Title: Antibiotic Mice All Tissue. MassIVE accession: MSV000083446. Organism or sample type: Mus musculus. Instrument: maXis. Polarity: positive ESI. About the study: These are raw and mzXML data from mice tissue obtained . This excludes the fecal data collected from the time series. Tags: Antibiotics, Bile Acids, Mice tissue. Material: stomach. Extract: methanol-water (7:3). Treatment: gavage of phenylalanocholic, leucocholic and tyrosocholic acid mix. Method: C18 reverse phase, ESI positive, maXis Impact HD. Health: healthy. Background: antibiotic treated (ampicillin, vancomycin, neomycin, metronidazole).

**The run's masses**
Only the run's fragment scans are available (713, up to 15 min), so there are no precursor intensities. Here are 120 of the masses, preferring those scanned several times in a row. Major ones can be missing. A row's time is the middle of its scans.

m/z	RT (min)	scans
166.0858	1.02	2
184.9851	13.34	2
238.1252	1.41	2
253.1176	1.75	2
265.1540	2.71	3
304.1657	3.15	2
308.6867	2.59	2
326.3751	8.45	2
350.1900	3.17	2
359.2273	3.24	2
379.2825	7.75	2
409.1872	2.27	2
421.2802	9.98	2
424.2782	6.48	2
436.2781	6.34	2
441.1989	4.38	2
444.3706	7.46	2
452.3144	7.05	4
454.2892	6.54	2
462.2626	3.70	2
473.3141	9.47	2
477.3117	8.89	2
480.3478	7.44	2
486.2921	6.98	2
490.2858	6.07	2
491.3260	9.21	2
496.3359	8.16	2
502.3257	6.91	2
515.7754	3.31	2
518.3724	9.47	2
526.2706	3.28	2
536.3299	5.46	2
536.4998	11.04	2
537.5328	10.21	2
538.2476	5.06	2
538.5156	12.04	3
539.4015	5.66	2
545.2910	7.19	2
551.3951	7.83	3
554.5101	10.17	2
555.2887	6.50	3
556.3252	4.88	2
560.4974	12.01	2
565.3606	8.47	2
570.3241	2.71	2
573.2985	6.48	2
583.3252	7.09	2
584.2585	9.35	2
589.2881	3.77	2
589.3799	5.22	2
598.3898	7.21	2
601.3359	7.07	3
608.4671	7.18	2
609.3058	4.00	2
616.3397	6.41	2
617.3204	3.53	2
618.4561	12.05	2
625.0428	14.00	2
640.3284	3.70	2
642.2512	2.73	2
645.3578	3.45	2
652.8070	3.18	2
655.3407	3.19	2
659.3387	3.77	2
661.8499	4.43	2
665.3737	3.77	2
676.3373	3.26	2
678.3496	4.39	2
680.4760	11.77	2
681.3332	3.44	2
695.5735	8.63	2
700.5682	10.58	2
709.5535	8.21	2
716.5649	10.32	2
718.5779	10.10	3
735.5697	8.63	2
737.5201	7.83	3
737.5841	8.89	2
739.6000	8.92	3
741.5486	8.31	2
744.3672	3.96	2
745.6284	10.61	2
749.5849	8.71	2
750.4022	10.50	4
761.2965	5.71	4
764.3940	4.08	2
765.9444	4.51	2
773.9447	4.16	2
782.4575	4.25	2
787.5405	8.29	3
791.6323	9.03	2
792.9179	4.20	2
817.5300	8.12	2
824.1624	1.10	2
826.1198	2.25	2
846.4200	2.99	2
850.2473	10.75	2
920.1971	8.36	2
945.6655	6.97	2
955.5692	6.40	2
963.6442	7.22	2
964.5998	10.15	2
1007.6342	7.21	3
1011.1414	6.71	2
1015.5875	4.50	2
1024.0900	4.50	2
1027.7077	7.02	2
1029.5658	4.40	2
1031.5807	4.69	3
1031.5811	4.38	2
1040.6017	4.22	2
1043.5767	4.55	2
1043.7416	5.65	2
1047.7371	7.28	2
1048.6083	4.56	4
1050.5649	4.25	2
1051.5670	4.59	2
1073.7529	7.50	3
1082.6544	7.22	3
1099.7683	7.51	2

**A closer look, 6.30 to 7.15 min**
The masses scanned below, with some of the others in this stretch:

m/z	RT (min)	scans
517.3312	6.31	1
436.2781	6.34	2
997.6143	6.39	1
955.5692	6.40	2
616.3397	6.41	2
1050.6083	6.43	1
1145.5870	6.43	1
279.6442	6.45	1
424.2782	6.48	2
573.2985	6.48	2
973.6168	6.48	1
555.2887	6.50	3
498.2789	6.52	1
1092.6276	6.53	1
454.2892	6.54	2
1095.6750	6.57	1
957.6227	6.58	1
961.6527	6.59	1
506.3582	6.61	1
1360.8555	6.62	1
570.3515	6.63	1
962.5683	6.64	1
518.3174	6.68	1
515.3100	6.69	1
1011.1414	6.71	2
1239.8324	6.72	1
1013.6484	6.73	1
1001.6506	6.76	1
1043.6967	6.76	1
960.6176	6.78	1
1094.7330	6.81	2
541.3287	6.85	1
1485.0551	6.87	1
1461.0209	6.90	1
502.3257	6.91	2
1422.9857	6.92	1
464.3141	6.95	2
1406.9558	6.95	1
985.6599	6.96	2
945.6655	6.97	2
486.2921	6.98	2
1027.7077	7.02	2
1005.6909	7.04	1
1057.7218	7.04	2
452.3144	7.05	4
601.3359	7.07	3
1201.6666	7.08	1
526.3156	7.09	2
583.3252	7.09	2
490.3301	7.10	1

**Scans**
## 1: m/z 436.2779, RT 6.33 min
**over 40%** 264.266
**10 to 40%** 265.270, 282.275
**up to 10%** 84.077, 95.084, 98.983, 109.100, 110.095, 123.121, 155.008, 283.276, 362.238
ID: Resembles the [M+H]+ spectrum of LPE O-16:1 (m/z 438.2979); the precursor differs by -H2. Ion C21H43NO6P+, neutral C21H42NO6P. Reads as two fewer hydrogens (one more ring or double bond). The formula is firmer than the structure.
Peak formulas, by exact mass: m/z 95.084 C7H11+; m/z 98.983 H4O4P+; m/z 109.100 C8H13+; m/z 155.008 C3H8O5P+; m/z 264.266 C18H34N+; m/z 282.275 C18H36NO+

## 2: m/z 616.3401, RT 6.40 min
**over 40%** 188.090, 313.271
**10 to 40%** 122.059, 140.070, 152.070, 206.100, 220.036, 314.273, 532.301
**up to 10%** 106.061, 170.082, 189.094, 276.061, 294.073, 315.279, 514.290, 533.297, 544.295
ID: Likely formula C27H54NO12P ([M+H]+, ion C27H55NO12P+). Class: Glycerophospholipids.
Peak formulas, by exact mass: m/z 122.059 C7H8NO+; m/z 140.070 C7H10NO2+; m/z 152.070 C8H10NO2+; m/z 170.082 C8H12NO3+; m/z 188.090 C8H14NO4+; m/z 206.100 C8H16NO5+; m/z 220.036 C7H11NO5P+; m/z 313.271 C19H37O3+; m/z 514.290 C26H45NO7P+; m/z 532.301 C26H47NO8P+
Possible structures for C27H54NO12P [M+H]+ (probability): CCCCCCCCCCCCCCCC(=O)OCC(O)COP(=O)(O)OCCNCC1(O)OCC(O)C(O)C1O, p=23%; CCCCCCCCCCCCCCCC(=O)OC(CO)COP(=O)(O)OCCNCC1(O)OCC(O)C(O)C1O, p=9%; not listed, p=68%

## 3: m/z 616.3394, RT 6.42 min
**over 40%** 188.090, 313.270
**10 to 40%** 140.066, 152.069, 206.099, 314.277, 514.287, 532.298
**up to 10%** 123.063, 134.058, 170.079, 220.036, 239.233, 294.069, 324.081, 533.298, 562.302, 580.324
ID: Likely formula C27H54NO12P ([M+H]+, ion C27H55NO12P+). Class: Glycerophospholipids.
Peak formulas, by exact mass: m/z 134.058 C8H8NO+; m/z 152.069 C8H10NO2+; m/z 170.079 C8H12NO3+; m/z 188.090 C8H14NO4+; m/z 206.099 C8H16NO5+; m/z 220.036 C7H11NO5P+; m/z 239.233 C16H31O+; m/z 313.270 C19H37O3+; m/z 532.298 C26H47NO8P+
Possible structures for C27H54NO12P [M+H]+ (probability): CCCCCCCCCCCCCCCC(=O)OCC(O)COP(=O)(O)OCCNCC1(O)OCC(O)C(O)C1O, p=41%; CCCCCCCCCCCCCCCC(=O)OC(CO)COP(=O)(O)OCCNCC1(O)OCC(O)C(O)C1O, p=13%; not listed, p=46%

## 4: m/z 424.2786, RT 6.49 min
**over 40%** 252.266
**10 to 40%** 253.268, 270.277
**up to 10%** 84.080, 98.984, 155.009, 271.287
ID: Likely the lipid LPE O-15:1 (C20H42NO6P, [M+H]+).
Peak formulas, by exact mass: m/z 84.080 C5H10N+; m/z 155.009 C3H8O5P+; m/z 252.266 C17H34N+; m/z 270.277 C17H36NO+

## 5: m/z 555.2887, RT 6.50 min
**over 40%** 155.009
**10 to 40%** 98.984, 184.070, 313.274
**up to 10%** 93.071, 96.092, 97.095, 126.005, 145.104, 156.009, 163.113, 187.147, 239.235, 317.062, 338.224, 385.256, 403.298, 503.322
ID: Tentatively the lipid LPI 16:0 (C25H49O12P, [M+H-H2O]+).
Peak formulas, by exact mass: m/z 98.984 H4O4P+; m/z 155.009 C3H8O5P+; m/z 163.113 C11H15O+; m/z 187.147 C14H19+; m/z 239.235 C16H31O+; m/z 313.274 C19H37O3+; m/z 317.062 C9H18O10P+; m/z 385.256 C21H37O6+

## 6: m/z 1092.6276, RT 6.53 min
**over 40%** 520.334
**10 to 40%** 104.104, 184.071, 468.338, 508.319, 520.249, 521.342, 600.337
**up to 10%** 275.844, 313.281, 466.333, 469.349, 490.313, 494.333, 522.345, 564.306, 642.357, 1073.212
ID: Tentative composition C56H97NNaO14P2+. This ion alone may not settle the call. Much of the strong signal is not assigned to this ion.

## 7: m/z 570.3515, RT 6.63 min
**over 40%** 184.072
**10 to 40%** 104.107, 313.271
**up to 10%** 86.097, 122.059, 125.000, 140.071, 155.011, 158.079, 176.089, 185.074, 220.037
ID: LPC 22:5, C30H52NO7P, [M+H]+; lysophosphatidylcholine by its class-specific fragments. Double-bond position and branching are not determined.
Peak formulas, by exact mass: m/z 104.107 C5H14NO+; m/z 158.079 C7H12NO3+; m/z 184.072 C5H15NO4P+; m/z 313.271 C19H37O3+

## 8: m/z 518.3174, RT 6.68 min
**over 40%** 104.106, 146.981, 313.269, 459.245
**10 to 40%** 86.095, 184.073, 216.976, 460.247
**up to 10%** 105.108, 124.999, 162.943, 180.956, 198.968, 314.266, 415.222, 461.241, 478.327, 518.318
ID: Tentative: LPC 16:0 (C24H50NO7P, [M+Na]+). Class: lysophosphatidylcholine.
Peak formulas, by exact mass: m/z 86.095 C5H12N+; m/z 104.106 C5H14NO+; m/z 146.981 C2H5NaO4P+; m/z 313.269 C19H37O3+; m/z 415.222 C19H37NaO6P+; m/z 459.245 C21H41NaO7P+ (C3H9N lost); m/z 518.318 precursor

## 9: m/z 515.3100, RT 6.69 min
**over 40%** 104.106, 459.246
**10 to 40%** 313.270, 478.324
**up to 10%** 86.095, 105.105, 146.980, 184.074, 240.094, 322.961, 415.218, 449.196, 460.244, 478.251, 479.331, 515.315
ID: Losses from the precursor: C4H8 to 459.246. Small ions: 104.106 C5H14NO+, 86.095 C5H12N+. Often a marker: 104.106 (choline); isomers are possible. Formula candidates: C29H43N2O6+ 0.09.

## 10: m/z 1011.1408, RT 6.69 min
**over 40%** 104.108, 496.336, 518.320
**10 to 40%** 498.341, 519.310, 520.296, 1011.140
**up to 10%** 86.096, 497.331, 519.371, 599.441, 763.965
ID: Small ions: 104.108 C5H14NO+, 86.096 C5H12N+. Often a marker: 104.108 (choline); isomers are possible.

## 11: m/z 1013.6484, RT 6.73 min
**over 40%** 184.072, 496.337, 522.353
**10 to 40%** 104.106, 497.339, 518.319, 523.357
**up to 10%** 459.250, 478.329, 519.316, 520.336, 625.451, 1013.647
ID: The ion is C48H100N2NaO14P2+. This ion alone may not settle the call.
Peak formulas, by exact mass: m/z 104.106 C5H14NO+; m/z 1013.647 precursor

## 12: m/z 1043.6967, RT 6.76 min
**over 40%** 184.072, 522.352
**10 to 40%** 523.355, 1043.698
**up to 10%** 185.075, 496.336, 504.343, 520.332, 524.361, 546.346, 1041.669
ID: The ion is C52H105N2O14P2+. Much of the strong signal is not assigned to this ion.

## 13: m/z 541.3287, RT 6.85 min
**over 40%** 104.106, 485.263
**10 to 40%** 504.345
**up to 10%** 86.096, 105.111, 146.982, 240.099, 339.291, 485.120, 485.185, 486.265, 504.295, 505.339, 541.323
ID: Losses from the precursor: C4H8 to 485.263. Small ions: 104.106 C5H14NO+. Often a marker: 104.106 (choline); isomers are possible.

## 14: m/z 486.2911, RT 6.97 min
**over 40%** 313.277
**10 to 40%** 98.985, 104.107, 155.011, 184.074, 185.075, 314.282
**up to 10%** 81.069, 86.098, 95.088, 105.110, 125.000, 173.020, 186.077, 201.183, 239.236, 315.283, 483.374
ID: Tentatively the lipid LPE O-18:2 (C23H46NO6P, [M+Na]+). This ion alone may not settle the call.
Peak formulas, by exact mass: m/z 86.098 C5H12N+; m/z 104.107 C5H14NO+; m/z 239.236 C16H31O+

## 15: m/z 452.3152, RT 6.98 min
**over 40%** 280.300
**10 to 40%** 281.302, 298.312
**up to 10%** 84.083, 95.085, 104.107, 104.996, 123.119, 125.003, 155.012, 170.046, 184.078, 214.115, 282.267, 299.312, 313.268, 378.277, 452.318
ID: Likely the lipid LPE O-17:1 (C22H46NO6P, [M+H]+). A better scan would help confirm this.
Peak formulas, by exact mass: m/z 104.107 C5H14NO+; m/z 280.300 C19H38N+; m/z 378.277 C19H41NO4P+ (C3H6O2 lost)

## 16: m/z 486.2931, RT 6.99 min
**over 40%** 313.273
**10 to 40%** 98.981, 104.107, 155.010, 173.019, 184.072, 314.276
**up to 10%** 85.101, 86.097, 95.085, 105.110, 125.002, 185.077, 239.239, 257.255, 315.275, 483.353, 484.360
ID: Small ions: 104.107 C5H14NO+. Often a marker: 104.107 (choline); isomers are possible. Formula candidates: C27H40N3O5+ 0.10.

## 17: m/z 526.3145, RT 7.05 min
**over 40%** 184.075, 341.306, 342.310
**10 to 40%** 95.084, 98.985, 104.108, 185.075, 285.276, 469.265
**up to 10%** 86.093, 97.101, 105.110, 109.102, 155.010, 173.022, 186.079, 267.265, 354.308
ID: Tentatively the lipid LPS 18:0 (C24H48NO9P, [M+H]+).
Peak formulas, by exact mass: m/z 95.084 C7H11+; m/z 97.101 C7H13+; m/z 98.985 H4O4P+; m/z 104.108 C5H14NO+; m/z 109.102 C8H13+; m/z 267.265 C18H35O+; m/z 285.276 C18H37O2+; m/z 341.306 C21H41O3+

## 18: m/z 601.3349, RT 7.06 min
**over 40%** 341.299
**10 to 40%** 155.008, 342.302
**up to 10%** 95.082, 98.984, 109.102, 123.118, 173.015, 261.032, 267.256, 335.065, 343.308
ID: The ion is C27H54O12P+.

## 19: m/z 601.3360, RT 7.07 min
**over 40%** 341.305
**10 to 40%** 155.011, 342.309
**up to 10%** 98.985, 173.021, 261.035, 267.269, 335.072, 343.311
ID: Likely the lipid LPI 18:0 (C27H53O12P, [M+H]+).
Peak formulas, by exact mass: m/z 98.985 H4O4P+; m/z 267.269 C18H35O+; m/z 341.305 C21H41O3+

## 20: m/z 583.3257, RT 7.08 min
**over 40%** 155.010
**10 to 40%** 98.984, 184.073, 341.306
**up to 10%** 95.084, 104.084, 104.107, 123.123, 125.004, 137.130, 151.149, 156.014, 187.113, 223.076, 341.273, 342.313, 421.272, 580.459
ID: Likely the lipid LPI 18:0 (C27H53O12P, [M+H-H2O]+). A better scan would help confirm this.
Peak formulas, by exact mass: m/z 95.084 C7H11+; m/z 98.984 H4O4P+; m/z 155.010 C3H8O5P+; m/z 341.306 C21H41O3+

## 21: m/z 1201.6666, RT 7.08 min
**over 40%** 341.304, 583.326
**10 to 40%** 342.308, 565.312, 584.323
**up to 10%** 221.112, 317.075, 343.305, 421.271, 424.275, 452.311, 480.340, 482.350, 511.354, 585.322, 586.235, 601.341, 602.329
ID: Comes out with scan 19, and together they fit one molecule, C27H53O12P, as [M+H]+ there and [2M+H]+ here. The ion is then C54H107O24P2+.
Peak formulas, by exact mass: m/z 341.304 C21H41O3+

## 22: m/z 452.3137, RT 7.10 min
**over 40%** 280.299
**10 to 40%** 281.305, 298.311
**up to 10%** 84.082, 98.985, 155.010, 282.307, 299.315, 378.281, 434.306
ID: Likely the lipid LPE O-17:1 (C22H46NO6P, [M+H]+). A better scan would help confirm this.
Peak formulas, by exact mass: m/z 280.299 C19H38N+; m/z 298.311 C19H40NO+

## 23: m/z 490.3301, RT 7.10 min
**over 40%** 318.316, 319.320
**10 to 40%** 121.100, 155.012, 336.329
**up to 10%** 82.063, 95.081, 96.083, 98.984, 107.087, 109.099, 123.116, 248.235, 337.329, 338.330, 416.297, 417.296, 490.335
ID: Likely formula C25H48NO6P ([M+H]+, ion C25H49NO6P+). Class: Glycerophospholipids. A better scan would help confirm this.
Peak formulas, by exact mass: m/z 98.984 H4O4P+; m/z 109.099 C8H13+; m/z 121.100 C9H13+; m/z 123.116 C9H15+; m/z 248.235 C17H30N+; m/z 318.316 C22H40N+

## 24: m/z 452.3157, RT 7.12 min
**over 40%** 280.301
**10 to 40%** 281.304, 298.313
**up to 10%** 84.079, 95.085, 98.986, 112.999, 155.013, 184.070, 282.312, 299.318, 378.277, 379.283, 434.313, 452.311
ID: Tentative composition C22H47NO6P+. A better scan would help confirm this.
Peak formulas, by exact mass: m/z 280.301 C19H38N+; m/z 452.311 precursor

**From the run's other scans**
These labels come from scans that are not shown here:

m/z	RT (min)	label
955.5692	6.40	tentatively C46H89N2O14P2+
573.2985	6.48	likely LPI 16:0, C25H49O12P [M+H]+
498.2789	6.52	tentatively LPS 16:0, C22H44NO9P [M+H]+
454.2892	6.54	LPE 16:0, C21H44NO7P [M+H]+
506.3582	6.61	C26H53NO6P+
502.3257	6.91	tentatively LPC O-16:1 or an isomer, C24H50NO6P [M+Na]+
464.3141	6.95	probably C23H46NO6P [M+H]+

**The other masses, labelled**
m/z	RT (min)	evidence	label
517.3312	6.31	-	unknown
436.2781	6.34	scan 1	probably C21H42NO6P [M+H]+
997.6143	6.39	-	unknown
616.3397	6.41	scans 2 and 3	probably C27H54NO12P [M+H]+
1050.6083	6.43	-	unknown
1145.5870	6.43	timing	probably [2M+H]+ of the molecule that gives 573.2985 (likely LPI 16:0)
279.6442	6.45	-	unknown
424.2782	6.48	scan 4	likely LPE O-15:1, C20H42NO6P [M+H]+
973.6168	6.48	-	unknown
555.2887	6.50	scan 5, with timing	probably [M+H-H2O]+ of the molecule that gives 573.2985 (likely LPI 16:0)
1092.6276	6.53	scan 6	tentatively C56H97NNaO14P2+ (the spectrum may be mixed)
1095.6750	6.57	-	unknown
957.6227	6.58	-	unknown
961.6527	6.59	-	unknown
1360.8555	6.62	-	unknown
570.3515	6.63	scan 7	LPC 22:5, C30H52NO7P [M+H]+
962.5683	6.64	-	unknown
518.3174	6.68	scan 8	tentatively LPC 16:0 or an isomer, C24H50NO7P [M+Na]+
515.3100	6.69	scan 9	unknown
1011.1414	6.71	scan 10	unknown
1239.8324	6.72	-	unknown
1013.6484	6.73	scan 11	probably C48H100N2NaO14P2+
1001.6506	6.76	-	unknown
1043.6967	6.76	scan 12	probably C52H105N2O14P2+ (the spectrum may be mixed)
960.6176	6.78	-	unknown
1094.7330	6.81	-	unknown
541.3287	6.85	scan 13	unknown
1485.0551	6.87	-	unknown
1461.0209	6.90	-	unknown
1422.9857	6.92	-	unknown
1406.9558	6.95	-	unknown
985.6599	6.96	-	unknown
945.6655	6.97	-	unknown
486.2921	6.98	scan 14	tentatively LPE O-18:2, C23H46NO6P [M+Na]+
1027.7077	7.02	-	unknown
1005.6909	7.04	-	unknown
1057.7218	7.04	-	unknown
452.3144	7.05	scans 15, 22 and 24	likely LPE O-17:1, C22H46NO6P [M+H]+
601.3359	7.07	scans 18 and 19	likely LPI 18:0, C27H53O12P [M+H]+
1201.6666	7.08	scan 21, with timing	probably [2M+H]+ of the molecule that gives 601.3359 (likely LPI 18:0)
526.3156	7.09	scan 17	tentatively LPS 18:0, C24H48NO9P [M+H]+
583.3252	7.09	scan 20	likely LPI 18:0, C27H53O12P [M+H-H2O]+
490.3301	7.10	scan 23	probably C25H48NO6P [M+H]+

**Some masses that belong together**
- At 6.48 min, 3 masses probably come from one molecule, likely LPI 16:0 (C25H49O12P): 573.2985 [M+H]+, 555.2887 [M+H-H2O]+ and 1145.5870 [2M+H]+.
- At 7.07 min, 2 masses probably come from one molecule, likely LPI 18:0 (C27H53O12P): 601.3359 [M+H]+ and 1201.6666 [2M+H]+.